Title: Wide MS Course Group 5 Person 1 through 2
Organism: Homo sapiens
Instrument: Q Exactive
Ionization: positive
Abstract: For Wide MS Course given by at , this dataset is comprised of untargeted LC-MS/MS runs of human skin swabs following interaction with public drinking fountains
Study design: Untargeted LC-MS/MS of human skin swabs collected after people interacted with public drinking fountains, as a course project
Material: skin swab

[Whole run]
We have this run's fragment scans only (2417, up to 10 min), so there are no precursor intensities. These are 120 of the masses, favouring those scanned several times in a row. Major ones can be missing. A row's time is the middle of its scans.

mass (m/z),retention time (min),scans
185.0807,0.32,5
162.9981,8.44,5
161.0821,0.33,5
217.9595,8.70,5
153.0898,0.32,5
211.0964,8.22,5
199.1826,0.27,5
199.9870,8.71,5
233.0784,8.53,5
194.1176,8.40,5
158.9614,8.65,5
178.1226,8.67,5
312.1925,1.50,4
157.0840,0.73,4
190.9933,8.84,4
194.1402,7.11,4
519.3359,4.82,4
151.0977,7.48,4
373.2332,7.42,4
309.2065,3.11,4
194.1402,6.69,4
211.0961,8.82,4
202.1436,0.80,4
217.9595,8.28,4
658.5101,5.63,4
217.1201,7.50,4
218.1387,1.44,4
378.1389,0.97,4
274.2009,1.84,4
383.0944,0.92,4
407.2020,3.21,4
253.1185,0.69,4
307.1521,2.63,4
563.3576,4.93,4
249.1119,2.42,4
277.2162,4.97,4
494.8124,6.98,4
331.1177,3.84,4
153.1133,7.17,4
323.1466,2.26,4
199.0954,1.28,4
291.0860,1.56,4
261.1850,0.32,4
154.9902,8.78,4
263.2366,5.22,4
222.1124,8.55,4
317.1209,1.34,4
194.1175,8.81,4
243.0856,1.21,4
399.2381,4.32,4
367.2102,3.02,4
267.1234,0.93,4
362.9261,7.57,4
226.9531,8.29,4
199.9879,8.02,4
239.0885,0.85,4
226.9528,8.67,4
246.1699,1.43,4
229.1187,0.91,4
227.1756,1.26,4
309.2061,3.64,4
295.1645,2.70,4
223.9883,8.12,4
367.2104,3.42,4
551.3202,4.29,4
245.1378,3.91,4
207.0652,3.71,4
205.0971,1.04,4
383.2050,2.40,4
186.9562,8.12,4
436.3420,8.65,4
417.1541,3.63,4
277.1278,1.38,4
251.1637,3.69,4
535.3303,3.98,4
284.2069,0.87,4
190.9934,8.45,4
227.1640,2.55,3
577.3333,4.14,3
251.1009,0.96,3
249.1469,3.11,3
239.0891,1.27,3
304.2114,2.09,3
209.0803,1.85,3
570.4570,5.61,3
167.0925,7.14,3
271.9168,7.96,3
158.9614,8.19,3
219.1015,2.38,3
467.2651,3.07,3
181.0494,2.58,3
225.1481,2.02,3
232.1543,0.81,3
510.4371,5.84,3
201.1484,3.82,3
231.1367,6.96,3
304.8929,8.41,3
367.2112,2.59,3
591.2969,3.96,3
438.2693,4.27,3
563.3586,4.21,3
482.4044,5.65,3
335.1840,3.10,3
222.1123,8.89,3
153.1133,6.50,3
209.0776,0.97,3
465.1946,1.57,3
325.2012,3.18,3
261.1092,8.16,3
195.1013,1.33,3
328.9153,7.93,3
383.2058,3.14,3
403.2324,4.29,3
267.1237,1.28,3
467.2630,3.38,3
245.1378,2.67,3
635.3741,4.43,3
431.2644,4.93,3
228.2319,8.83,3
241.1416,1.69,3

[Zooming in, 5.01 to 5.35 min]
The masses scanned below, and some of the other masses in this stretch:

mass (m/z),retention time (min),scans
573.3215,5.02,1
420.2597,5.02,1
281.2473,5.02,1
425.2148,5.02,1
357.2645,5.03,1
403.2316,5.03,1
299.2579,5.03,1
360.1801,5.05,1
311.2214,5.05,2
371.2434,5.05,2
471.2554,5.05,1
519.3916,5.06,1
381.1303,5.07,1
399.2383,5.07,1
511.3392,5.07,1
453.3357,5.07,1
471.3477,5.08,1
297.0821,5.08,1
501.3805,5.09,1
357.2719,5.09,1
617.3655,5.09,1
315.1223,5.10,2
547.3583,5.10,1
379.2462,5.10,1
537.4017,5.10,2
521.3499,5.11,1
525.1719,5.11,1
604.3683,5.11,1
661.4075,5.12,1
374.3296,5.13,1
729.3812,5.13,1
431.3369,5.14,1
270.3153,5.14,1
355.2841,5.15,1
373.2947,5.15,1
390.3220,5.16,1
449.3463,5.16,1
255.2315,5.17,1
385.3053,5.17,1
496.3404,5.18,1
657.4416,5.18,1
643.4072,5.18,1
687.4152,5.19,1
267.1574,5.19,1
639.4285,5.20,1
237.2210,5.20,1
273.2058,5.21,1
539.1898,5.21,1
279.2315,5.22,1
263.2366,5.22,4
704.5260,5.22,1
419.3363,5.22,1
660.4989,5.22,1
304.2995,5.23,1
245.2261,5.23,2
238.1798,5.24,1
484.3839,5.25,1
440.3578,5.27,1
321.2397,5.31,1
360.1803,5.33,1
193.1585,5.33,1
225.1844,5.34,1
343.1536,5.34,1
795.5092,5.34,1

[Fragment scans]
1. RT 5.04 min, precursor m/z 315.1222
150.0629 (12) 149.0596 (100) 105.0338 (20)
[M+H]+ of C18H18O5; probably Diethylene glycol dibenzoate, O=C(OCCOCCOC(=O)c1ccccc1)c1ccccc1 or a near isomer.
Possible structures for C18H18O5 [M+H]+ (probability):
- Diethylene glycol dibenzoate, O=C(OCCOCCOC(=O)c1ccccc1)c1ccccc1, p=42%
- other, p=58%
Peak assignments:
- 149.0596 C9H9O2+ (loss of C9H10O3)
- 105.0338 C7H5O+

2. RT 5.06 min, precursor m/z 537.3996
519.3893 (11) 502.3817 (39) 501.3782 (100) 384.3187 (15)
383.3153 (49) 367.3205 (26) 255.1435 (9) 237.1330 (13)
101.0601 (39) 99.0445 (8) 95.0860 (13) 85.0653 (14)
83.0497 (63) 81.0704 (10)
Likely formula C28H56O9 ([M+H]+, ion C28H57O9+).
Possible structures for C28H56O9 [M+H]+ (probability):
- CCCCCCC(O)CCCCCCCCCCC(=O)OCC(CO)(CO)COCC(CO)(CO)CO (in silico), p=8%
- CCCCCCCCCCCCCCCCC(O)C(=O)OCC(CO)(CO)COCC(CO)(CO)CO, p=6%
- CC(C)CCCCCCCCCCCCCC(O)C(=O)OCC(CO)(CO)COCC(CO)(CO)CO, p=4%
- other, p=82%
Peak assignments:
- 519.3893 C28H55O8+ (loss of H2O)
- 501.3782 C28H53O7+ (loss of 2 H2O)
- 255.1435 C10H23O7+
- 237.1330 C10H21O6+
- 101.0601 C5H9O2+
- 99.0445 C5H7O2+
- 95.0860 C7H11+
- 85.0653 C5H9O+
- 83.0497 C5H7O+
- 81.0704 C6H9+

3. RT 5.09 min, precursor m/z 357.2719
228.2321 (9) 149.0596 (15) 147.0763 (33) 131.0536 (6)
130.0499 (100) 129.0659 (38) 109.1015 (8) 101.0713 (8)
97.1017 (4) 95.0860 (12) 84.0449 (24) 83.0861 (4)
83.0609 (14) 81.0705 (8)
[M+H]+ of C19H36N2O4; probably Gln-C14:0, CCCCCCCCCCCCCC(=O)NC(CCC(N)=O)C(=O)O or a near isomer.
Possible structures for C19H36N2O4 [M+H]+ (probability):
- Gln-C14:0, CCCCCCCCCCCCCC(=O)NC(CCC(N)=O)C(=O)O, p=15%
- other, p=85%
Peak assignments:
- 228.2321 C14H30NO+ (loss of C5H7NO3)
- 149.0596 C9H9O2+
- 147.0763 C5H11N2O3+
- 130.0499 C5H8NO3+
- 129.0659 C5H9N2O2+
- 109.1015 C8H13+
- 101.0713 C4H9N2O+
- 95.0860 C7H11+
- 84.0449 C4H6NO+
- 83.0861 C6H11+
- 83.0609 C4H7N2+
- 81.0705 C6H9+

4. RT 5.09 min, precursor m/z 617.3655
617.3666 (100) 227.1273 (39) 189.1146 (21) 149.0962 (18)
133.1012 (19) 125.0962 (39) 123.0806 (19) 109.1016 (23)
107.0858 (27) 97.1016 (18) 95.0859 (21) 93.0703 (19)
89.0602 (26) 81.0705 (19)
Fragments with one fitting formula: 133.1012 C10H13+, 109.1016 C8H13+, 107.0858 C8H11+, 97.1016 C7H13+, 95.0859 C7H11+, 93.0703 C7H9+, 89.0602 C4H9O2+, 81.0705 C6H9+. Ranked ion formulas (unconfirmed): C35H53O9+, score 0.14; C33H54NaO9+, score 0.14. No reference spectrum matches.

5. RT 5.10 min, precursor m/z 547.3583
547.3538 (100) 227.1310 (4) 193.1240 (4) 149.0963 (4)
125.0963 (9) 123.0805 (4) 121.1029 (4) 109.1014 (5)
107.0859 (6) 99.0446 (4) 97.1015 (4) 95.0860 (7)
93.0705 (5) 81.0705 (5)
Fragments with one fitting formula: 109.1014 C8H13+, 107.0859 C8H11+, 99.0446 C5H7O2+, 97.1015 C7H13+, 95.0860 C7H11+, 93.0705 C7H9+, 81.0705 C6H9+. Formula: undetermined. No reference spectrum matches.

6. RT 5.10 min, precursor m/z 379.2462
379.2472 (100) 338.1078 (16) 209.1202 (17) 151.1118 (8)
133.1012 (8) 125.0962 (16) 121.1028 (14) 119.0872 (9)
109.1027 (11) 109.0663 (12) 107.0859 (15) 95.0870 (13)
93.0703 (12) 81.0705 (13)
Likely formula C20H36O5 ([M+Na]+, ion C20H36NaO5+). This scan alone may not settle the call.
Peak assignments:
- 379.2472 C20H36NaO5+ precursor
- 151.1118 C10H15O+
- 133.1012 C10H13+
- 107.0859 C8H11+
- 93.0703 C7H9+
- 81.0705 C6H9+

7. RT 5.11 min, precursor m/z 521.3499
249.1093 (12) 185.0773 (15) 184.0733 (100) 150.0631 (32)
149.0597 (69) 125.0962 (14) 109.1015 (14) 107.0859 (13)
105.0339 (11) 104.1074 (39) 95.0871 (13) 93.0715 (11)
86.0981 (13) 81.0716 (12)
Fragments with one fitting formula: 109.1015 C8H13+, 107.0859 C8H11+, 104.1074 C5H14NO+. Formula: undetermined. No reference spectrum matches.

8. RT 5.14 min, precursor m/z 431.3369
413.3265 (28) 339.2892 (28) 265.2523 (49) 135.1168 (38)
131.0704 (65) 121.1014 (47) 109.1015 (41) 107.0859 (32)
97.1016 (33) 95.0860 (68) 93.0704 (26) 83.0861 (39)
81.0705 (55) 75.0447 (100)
[M+H]+ of C24H46O6; a weak lead is Diglyceryl monooleate, CCCCCCCCC=CCCCCCCCC(=O)OCC(O)COCC(O)CO or something close to it. Likely class: Glycerolipids.
Possible structures for C24H46O6 [M+H]+ (probability):
- Diglyceryl monooleate, CCCCCCCCC=CCCCCCCCC(=O)OCC(O)COCC(O)CO, p=22%
- CCCCCCCCC=CCCCCCCCC(=O)OC(CO)COCC(O)CO, p=4%
- [2-(2,3-dihydroxypropoxy)-3-hydroxypropyl] octadec-9-enoate, CCCCCCCCC=CCCCCCCCC(=O)OCC(CO)OCC(O)CO, p=4%
- CCCCCCCCC=CCCCCCCCC(=O)OC(O)CCOCCC(O)O, p=3%
- other, p=67%
Peak assignments:
- 413.3265 C24H45O5+ (loss of H2O)
- 339.2892 C21H39O3+ (loss of C3H8O3)
- 265.2523 C18H33O+ (loss of C6H14O5)
- 135.1168 C10H15+
- 131.0704 C6H11O3+
- 121.1014 C9H13+
- 109.1015 C8H13+
- 107.0859 C8H11+
- 97.1016 C7H13+
- 95.0860 C7H11+
- 93.0704 C7H9+
- 83.0861 C6H11+
- 81.0705 C6H9+
- 75.0447 C3H7O2+

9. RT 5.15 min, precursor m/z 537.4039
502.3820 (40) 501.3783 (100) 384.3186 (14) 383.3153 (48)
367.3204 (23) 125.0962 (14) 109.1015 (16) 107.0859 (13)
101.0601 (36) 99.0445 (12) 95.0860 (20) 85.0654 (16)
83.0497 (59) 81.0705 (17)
Fragments with one fitting formula: 109.1015 C8H13+, 107.0859 C8H11+, 101.0601 C5H9O2+, 99.0445 C5H7O2+, 95.0860 C7H11+, 85.0654 C5H9O+, 83.0497 C5H7O+, 81.0705 C6H9+. Formula: undetermined. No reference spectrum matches.

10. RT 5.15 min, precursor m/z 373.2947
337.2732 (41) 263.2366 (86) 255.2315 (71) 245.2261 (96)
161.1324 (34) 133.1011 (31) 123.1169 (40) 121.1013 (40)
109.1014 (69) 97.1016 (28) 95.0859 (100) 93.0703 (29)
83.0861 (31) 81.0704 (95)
Tentatively the lipid MG 18:1;O (C21H40O5, [M+H]+).
Peak assignments:
- 337.2732 C21H37O3+ (loss of 2 H2O)
- 263.2366 C18H31O+
- 255.2315 C16H31O2+ (loss of C5H10O3)
- 245.2261 C18H29+
- 161.1324 C12H17+
- 133.1011 C10H13+
- 123.1169 C9H15+
- 121.1013 C9H13+
- 109.1014 C8H13+
- 97.1016 C7H13+
- 95.0859 C7H11+
- 93.0703 C7H9+
- 83.0861 C6H11+
- 81.0704 C6H9+

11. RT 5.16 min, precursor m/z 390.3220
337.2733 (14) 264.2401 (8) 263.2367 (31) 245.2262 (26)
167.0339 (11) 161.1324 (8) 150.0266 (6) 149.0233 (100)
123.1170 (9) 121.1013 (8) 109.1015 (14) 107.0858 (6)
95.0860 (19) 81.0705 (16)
Appears at about the same time as scan 10, and the two masses fit one molecule, C21H40O5, as [M+H]+ there and [M+NH4]+ here. So this ion is probably C21H44NO5+.
Peak assignments:
- 337.2733 C21H37O3+ (loss of 2 H2O + NH3)
- 263.2367 C18H31O+
- 245.2262 C18H29+
- 161.1324 C12H17+
- 123.1170 C9H15+
- 121.1013 C9H13+
- 109.1015 C8H13+
- 107.0858 C8H11+
- 95.0860 C7H11+
- 81.0705 C6H9+

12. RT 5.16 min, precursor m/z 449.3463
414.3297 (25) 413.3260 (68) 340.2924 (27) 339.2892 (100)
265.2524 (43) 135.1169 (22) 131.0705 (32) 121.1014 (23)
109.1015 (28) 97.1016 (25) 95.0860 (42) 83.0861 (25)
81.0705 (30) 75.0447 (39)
Likely formula C24H48O7 ([M+H]+, ion C24H49O7+).
Peak assignments:
- 413.3260 C24H45O5+ (loss of 2 H2O)
- 339.2892 C21H39O3+
- 135.1169 C10H15+
- 131.0705 C6H11O3+
- 121.1014 C9H13+
- 109.1015 C8H13+
- 97.1016 C7H13+
- 95.0860 C7H11+
- 83.0861 C6H11+
- 81.0705 C6H9+
- 75.0447 C3H7O2+

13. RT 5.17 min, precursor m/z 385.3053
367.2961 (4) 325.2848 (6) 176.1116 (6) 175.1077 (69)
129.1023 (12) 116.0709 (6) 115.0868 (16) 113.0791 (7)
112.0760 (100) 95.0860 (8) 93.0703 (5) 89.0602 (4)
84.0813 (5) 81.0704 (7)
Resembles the [M+H]+ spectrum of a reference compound (CCCCCCCCCCCCCCCC(=O)NCCCC(NC(C)=O)C(=O)O, m/z 413.3374); the precursor differs by -C2H4. So [M+H]+ of C21H40N2O4. Probably C2H4 fewer (chain two carbons shorter); the site is not known. The scaffold is a hypothesis.
Peak assignments:
- 367.2961 C21H39N2O3+ (loss of H2O)
- 325.2848 C19H37N2O2+ (loss of C2H4O2)
- 175.1077 C7H15N2O3+
- 129.1023 C6H13N2O+
- 116.0709 C5H10NO2+
- 115.0868 C5H11N2O+
- 112.0760 C6H10NO+
- 95.0860 C7H11+
- 93.0703 C7H9+
- 81.0704 C6H9+

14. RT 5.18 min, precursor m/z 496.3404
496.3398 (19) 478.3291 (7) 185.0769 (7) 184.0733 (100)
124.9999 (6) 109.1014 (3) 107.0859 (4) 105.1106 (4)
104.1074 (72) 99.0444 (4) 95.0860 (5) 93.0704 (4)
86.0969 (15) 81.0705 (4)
Fragments are those of a lysophosphatidylcholine. Mass fits LPC 16:0, C24H50NO7P, as [M+H]+.
Peak assignments:
- 496.3398 C24H51NO7P+ precursor
- 478.3291 C24H49NO6P+ (loss of H2O)
- 184.0733 C5H15NO4P+
- 124.9999 C2H6O4P+
- 107.0859 C8H11+
- 104.1074 C5H14NO+
- 95.0860 C7H11+
- 93.0704 C7H9+
- 86.0969 C5H12N+

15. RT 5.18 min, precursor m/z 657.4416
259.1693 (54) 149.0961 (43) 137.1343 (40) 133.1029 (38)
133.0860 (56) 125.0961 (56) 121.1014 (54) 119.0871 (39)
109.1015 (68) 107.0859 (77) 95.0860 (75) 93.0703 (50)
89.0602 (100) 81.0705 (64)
Fragments with one fitting formula: 121.1014 C9H13+, 109.1015 C8H13+, 107.0859 C8H11+, 95.0860 C7H11+, 93.0703 C7H9+, 89.0602 C4H9O2+, 81.0705 C6H9+. Formula: undetermined. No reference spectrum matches.

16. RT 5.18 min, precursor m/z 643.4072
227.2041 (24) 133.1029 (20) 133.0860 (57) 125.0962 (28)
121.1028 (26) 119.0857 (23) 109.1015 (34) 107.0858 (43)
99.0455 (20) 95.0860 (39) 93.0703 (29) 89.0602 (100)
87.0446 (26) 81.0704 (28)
Fragments with one fitting formula: 119.0857 C9H11+, 109.1015 C8H13+, 107.0858 C8H11+, 95.0860 C7H11+, 93.0703 C7H9+, 89.0602 C4H9O2+, 87.0446 C4H7O2+, 81.0704 C6H9+. Formula: undetermined. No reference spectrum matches.

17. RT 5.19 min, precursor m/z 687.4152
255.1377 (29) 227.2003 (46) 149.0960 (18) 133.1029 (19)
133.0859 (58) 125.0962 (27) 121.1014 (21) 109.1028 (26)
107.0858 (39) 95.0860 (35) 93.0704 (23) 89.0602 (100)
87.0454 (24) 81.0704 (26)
Fragments with one fitting formula: 121.1014 C9H13+, 107.0858 C8H11+, 95.0860 C7H11+, 93.0704 C7H9+, 89.0602 C4H9O2+, 81.0704 C6H9+. Formula: undetermined. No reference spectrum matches.

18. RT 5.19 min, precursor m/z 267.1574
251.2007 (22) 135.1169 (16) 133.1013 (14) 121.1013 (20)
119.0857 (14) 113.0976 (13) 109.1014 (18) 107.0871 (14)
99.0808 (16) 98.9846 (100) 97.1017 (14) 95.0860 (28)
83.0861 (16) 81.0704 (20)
Tentatively Diethyl azelate, CCOC(=O)CCCCCCCC(=O)OCC (C13H24O4, [M+Na]+). Another ion of the same compound would help confirm this.
Peak assignments:
- 135.1169 C10H15+
- 133.1013 C10H13+
- 121.1013 C9H13+
- 119.0857 C9H11+
- 109.1014 C8H13+ (loss of C5H11NaO4)
- 99.0808 C6H11O+ (loss of C7H13NaO3)
- 97.1017 C7H13+ (loss of C6H11NaO4)
- 95.0860 C7H11+ (loss of C6H13NaO4)
- 83.0861 C6H11+ (loss of C7H13NaO4)
- 81.0704 C6H9+ (loss of C7H15NaO4)

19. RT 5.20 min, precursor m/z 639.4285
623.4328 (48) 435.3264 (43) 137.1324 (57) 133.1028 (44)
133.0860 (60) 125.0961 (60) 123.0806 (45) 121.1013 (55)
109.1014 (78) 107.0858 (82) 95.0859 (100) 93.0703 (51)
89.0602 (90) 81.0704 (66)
Fragments with one fitting formula: 137.1324 C10H17+, 121.1013 C9H13+, 109.1014 C8H13+, 107.0858 C8H11+, 95.0859 C7H11+, 93.0703 C7H9+, 89.0602 C4H9O2+, 81.0704 C6H9+. Formula: undetermined. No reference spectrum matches. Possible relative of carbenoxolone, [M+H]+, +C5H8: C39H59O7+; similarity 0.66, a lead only.

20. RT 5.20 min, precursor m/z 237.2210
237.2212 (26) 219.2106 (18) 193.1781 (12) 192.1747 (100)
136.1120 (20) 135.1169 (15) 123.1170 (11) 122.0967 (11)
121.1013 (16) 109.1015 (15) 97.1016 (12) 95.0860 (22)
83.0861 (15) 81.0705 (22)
The ion is C16H29O+.
Peak assignments:
- 237.2212 C16H29O+ precursor
- 219.2106 C16H27+ (loss of H2O)
- 135.1169 C10H15+ (loss of C6H14O)
- 123.1170 C9H15+ (loss of C7H14O)
- 121.1013 C9H13+ (loss of C7H16O)
- 109.1015 C8H13+ (loss of C8H16O)
- 97.1016 C7H13+ (loss of C9H16O)
- 95.0860 C7H11+ (loss of C9H18O)
- 83.0861 C6H11+ (loss of C10H18O)
- 81.0705 C6H9+ (loss of C10H20O)

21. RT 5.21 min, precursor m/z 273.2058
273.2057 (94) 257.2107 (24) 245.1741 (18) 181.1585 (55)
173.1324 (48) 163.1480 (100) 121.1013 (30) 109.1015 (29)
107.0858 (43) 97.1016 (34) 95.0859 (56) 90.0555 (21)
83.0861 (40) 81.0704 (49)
Likely formula C15H28O4 ([M+H]+, ion C15H29O4+).
Possible structures for C15H28O4 [M+H]+ (probability):
- 13-ethoxy-13-oxotridecanoic acid, CCOC(=O)CCCCCCCCCCCC(=O)O, p=48%
- other, p=52%
Peak assignments:
- 273.2057 C15H29O4+ precursor
- 245.1741 C13H25O4+ (loss of C2H4)
- 181.1585 C12H21O+ (loss of C3H8O3)
- 173.1324 C13H17+
- 163.1480 C12H19+
- 121.1013 C9H13+
- 109.1015 C8H13+ (loss of C7H16O4)
- 107.0858 C8H11+
- 97.1016 C7H13+ (loss of C8H16O4)
- 95.0859 C7H11+ (loss of C8H18O4)
- 83.0861 C6H11+ (loss of C9H18O4)
- 81.0704 C6H9+ (loss of C9H20O4)

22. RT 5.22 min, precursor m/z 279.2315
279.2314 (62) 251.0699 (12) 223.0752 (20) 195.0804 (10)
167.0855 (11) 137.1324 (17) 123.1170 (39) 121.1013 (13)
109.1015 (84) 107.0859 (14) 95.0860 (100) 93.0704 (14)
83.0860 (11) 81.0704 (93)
Likely the lipid FA 18:3 (C18H30O2, [M+H]+).
Peak assignments:
- 279.2314 C18H31O2+ precursor
- 137.1324 C10H17+ (loss of C8H14O2)
- 123.1170 C9H15+ (loss of C9H16O2)
- 121.1013 C9H13+ (loss of C9H18O2)
- 109.1015 C8H13+ (loss of C10H18O2)
- 107.0859 C8H11+ (loss of C10H20O2)
- 95.0860 C7H11+ (loss of C11H20O2)
- 93.0704 C7H9+ (loss of C11H22O2)
- 83.0860 C6H11+ (loss of C12H20O2)
- 81.0704 C6H9+ (loss of C12H22O2)

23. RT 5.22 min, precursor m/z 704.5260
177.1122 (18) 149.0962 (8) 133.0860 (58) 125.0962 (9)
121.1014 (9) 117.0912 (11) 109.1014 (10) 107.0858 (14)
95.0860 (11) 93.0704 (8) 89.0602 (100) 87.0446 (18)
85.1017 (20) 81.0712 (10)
Fragments with one fitting formula: 121.1014 C9H13+, 117.0912 C6H13O2+, 109.1014 C8H13+, 107.0858 C8H11+, 95.0860 C7H11+, 93.0704 C7H9+, 89.0602 C4H9O2+, 87.0446 C4H7O2+, 85.1017 C6H13+. Formula: undetermined. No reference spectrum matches.

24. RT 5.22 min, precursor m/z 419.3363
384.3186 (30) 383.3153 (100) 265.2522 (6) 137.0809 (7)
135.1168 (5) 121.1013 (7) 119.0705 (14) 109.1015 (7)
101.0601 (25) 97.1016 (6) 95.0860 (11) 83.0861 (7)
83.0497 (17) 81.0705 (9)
[M+H]+ of C23H46O6; a weak lead is CCCCCCC(O)CCCCCCCCCCC(=O)OCC(CO)(CO)CO or something close to it.
Possible structures for C23H46O6 [M+H]+ (probability):
- CCCCCCC(O)CCCCCCCCCCC(=O)OCC(CO)(CO)CO, p=32%
- other, p=68%
Peak assignments:
- 383.3153 C23H43O4+ (loss of 2 H2O)
- 137.0809 C5H13O4+
- 135.1168 C10H15+
- 121.1013 C9H13+
- 119.0705 C5H11O3+
- 109.1015 C8H13+
- 101.0601 C5H9O2+
- 97.1016 C7H13+
- 95.0860 C7H11+
- 83.0861 C6H11+
- 83.0497 C5H7O+
- 81.0705 C6H9+

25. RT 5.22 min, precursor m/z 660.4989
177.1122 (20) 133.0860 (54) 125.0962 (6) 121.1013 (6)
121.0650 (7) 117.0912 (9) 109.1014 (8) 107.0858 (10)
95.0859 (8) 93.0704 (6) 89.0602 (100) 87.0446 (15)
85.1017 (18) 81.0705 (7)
Fragments with one fitting formula: 121.1013 C9H13+, 121.0650 C8H9O+, 117.0912 C6H13O2+, 109.1014 C8H13+, 107.0858 C8H11+, 95.0859 C7H11+, 93.0704 C7H9+, 89.0602 C4H9O2+, 87.0446 C4H7O2+, 85.1017 C6H13+, 81.0705 C6H9+. Formula: undetermined. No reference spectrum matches.

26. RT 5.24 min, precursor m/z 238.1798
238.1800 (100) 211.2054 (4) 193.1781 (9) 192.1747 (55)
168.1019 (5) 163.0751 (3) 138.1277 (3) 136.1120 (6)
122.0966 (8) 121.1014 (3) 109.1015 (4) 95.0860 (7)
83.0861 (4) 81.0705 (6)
Likely formula C14H23NO2 ([M+H]+, ion C14H24NO2+).
Peak assignments:
- 238.1800 C14H24NO2+ precursor
- 192.1747 C13H22N+ (loss of CH2O2)
- 168.1019 C9H14NO2+ (loss of C5H10)
- 138.1277 C9H16N+ (loss of C5H8O2)
- 136.1120 C9H14N+ (loss of C5H10O2)
- 122.0966 C8H12N+ (loss of C6H12O2)
- 121.1014 C9H13+ (loss of C5H11NO2)
- 109.1015 C8H13+ (loss of C6H11NO2)
- 95.0860 C7H11+ (loss of C7H13NO2)
- 83.0861 C6H11+ (loss of C8H13NO2)
- 81.0705 C6H9+ (loss of C8H15NO2)

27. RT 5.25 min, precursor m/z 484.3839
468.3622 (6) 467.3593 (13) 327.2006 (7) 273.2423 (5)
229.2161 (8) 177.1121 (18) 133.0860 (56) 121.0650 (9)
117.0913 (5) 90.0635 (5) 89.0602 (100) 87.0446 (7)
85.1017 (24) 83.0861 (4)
[M+NH4]+ of C24H50O8; a weak lead is CCCCCCCCCCOCCOCCOCCOCCOCCOCCOCCO or something close to it.
Peak assignments:
- 467.3593 C24H51O8+ (loss of NH3)
- 327.2006 C14H31O8+ (loss of C10H23N)
- 229.2161 C14H29O2+
- 177.1121 C8H17O4+
- 133.0860 C6H13O3+
- 121.0650 C8H9O+
- 117.0913 C6H13O2+
- 89.0602 C4H9O2+
- 87.0446 C4H7O2+
- 85.1017 C6H13+
- 83.0861 C6H11+

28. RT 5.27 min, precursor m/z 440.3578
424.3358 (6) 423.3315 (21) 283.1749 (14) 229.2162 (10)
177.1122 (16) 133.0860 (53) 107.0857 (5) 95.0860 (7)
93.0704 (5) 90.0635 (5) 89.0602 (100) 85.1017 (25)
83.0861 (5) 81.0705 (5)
Likely formula C22H46O7 ([M+NH4]+, ion C22H50NO7+). Likely class: Organooxygen compounds.
Possible structures for C22H46O7 [M+NH4]+ (probability):
- CCCCCCCCCCOCCOCCOCCOCCOCCOCCO, p=45%
- CC(C)CCCCCCCOCCOCCOCCOCCOCCOCCO, p=6%
- other, p=49%
Peak assignments:
- 423.3315 C22H47O7+ (loss of NH3)
- 283.1749 C12H27O7+ (loss of C10H23N)
- 229.2162 C14H29O2+
- 177.1122 C8H17O4+
- 133.0860 C6H13O3+
- 107.0857 C8H11+
- 95.0860 C7H11+
- 93.0704 C7H9+
- 89.0602 C4H9O2+
- 85.1017 C6H13+
- 83.0861 C6H11+
- 81.0705 C6H9+

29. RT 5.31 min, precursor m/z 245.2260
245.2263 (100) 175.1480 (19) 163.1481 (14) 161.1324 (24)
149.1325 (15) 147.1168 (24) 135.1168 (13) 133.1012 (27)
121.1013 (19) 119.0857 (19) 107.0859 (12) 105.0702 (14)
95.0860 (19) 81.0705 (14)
The ion is C18H29+.
Peak assignments:
- 245.2263 C18H29+ precursor
- 175.1480 C13H19+ (loss of C5H10)
- 163.1481 C12H19+ (loss of C6H10)
- 161.1324 C12H17+ (loss of C6H12)
- 149.1325 C11H17+ (loss of C7H12)
- 147.1168 C11H15+ (loss of C7H14)
- 135.1168 C10H15+ (loss of C8H14)
- 133.1012 C10H13+ (loss of C8H16)
- 121.1013 C9H13+ (loss of C9H16)
- 119.0857 C9H11+ (loss of C9H18)
- 107.0859 C8H11+ (loss of C10H18)
- 105.0702 C8H9+ (loss of C10H20)
- 95.0860 C7H11+ (loss of C11H18)
- 81.0705 C6H9+ (loss of C12H20)

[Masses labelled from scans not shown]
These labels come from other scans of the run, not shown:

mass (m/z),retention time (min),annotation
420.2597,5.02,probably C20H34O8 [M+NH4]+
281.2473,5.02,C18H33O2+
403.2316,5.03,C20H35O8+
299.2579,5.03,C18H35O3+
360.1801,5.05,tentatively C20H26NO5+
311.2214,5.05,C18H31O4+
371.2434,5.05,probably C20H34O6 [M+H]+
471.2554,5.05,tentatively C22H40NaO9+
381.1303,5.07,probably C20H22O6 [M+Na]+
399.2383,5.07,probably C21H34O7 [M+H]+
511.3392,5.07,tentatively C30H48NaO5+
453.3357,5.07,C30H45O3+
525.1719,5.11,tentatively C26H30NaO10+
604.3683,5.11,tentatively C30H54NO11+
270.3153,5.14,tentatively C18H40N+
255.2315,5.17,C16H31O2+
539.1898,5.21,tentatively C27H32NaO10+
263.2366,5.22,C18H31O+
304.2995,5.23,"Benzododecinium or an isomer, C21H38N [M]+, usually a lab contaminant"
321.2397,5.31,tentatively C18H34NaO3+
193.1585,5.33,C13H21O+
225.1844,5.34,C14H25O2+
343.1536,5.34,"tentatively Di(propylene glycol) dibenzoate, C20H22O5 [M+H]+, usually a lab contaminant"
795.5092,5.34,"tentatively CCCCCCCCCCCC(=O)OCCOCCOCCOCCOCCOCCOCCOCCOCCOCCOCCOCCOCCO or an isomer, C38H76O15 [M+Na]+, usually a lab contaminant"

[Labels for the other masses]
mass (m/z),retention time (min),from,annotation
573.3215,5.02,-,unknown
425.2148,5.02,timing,probably [M+Na]+ of the molecule that gives 420.2597 (C20H34O8)
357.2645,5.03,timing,probably [M+H]+ of the molecule that gives 379.2462 (C20H36O5)
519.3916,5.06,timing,probably [M+H-H2O]+ of the molecule that gives 537.4017 (C28H56O9)
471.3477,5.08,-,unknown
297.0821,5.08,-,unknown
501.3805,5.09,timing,probably [M+H-2H2O]+ of the molecule that gives 537.4017 (C28H56O9)
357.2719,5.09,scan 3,"likely Gln-C14:0 or an isomer, C19H36N2O4 [M+H]+"
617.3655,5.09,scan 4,unknown
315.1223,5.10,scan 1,"likely Diethylene glycol dibenzoate or an isomer, C18H18O5 [M+H]+, usually a lab contaminant"
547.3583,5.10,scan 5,unknown
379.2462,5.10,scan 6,probably C20H36O5 [M+Na]+
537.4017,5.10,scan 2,probably C28H56O9 [M+H]+
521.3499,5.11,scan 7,unknown
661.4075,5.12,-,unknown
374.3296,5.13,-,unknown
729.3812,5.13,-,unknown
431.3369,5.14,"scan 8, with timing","tentatively Diglyceryl monooleate or an isomer, C24H46O6 [M+H]+, though it may just be [M+H-H2O]+ of the molecule that gives 449.3463 (C24H48O7)"
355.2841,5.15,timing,probably [M+H-H2O]+ of the molecule that gives 373.2947 (tentatively MG 18:1;O)
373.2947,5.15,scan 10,"tentatively MG 18:1;O, C21H40O5 [M+H]+"
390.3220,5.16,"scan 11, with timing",probably [M+NH4]+ of the molecule that gives 373.2947 (tentatively MG 18:1;O)
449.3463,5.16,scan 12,probably C24H48O7 [M+H]+
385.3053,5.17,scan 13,probably C21H40N2O4 [M+H]+
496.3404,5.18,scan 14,"LPC 16:0, C24H50NO7P [M+H]+"
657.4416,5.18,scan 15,unknown
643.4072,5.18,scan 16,unknown
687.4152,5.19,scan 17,unknown
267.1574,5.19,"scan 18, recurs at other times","tentatively Diethyl azelate, C13H24O4 [M+Na]+, usually a lab contaminant (perhaps background, or a peak's tail)"
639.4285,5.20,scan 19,unknown
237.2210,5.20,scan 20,C16H29O+
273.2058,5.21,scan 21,probably C15H28O4 [M+H]+
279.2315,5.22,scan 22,"likely FA 18:3, C18H30O2 [M+H]+"
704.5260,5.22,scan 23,unknown
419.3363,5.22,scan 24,"tentatively CCCCCCC(O)CCCCCCCCCCC(=O)OCC(CO)(CO)CO or an isomer, C23H46O6 [M+H]+"
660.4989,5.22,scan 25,unknown
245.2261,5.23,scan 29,C18H29+
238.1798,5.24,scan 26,probably C14H23NO2 [M+H]+
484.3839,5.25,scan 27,"tentatively CCCCCCCCCCOCCOCCOCCOCCOCCOCCOCCO or an isomer, C24H50O8 [M+NH4]+, usually a lab contaminant"
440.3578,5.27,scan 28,probably C22H46O7 [M+NH4]+
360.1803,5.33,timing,"probably [M+NH4]+ of the molecule that gives 343.1536 (tentatively Di(propylene glycol) dibenzoate), usually a lab contaminant"

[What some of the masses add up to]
- At 5.02 min, 2 masses probably come from one molecule, C20H34O8: 420.2597 [M+NH4]+ and 425.2148 [M+Na]+.
- At 5.10 min, 2 masses probably come from one molecule, C20H36O5: 379.2462 [M+Na]+ and 357.2645 [M+H]+.
- At 5.10 min, 3 masses probably come from one molecule, C28H56O9: 537.4017 [M+H]+, 519.3916 [M+H-H2O]+ and 501.3805 [M+H-2H2O]+.
- At 5.15 min, 3 masses probably come from one molecule, tentatively MG 18:1;O (C21H40O5): 373.2947 [M+H]+, 390.3220 [M+NH4]+ and 355.2841 [M+H-H2O]+.
- At 5.34 min, 2 masses probably come from one molecule, tentatively Di(propylene glycol) dibenzoate (C20H22O5), usually a lab contaminant: 343.1536 [M+H]+ and 360.1803 [M+NH4]+.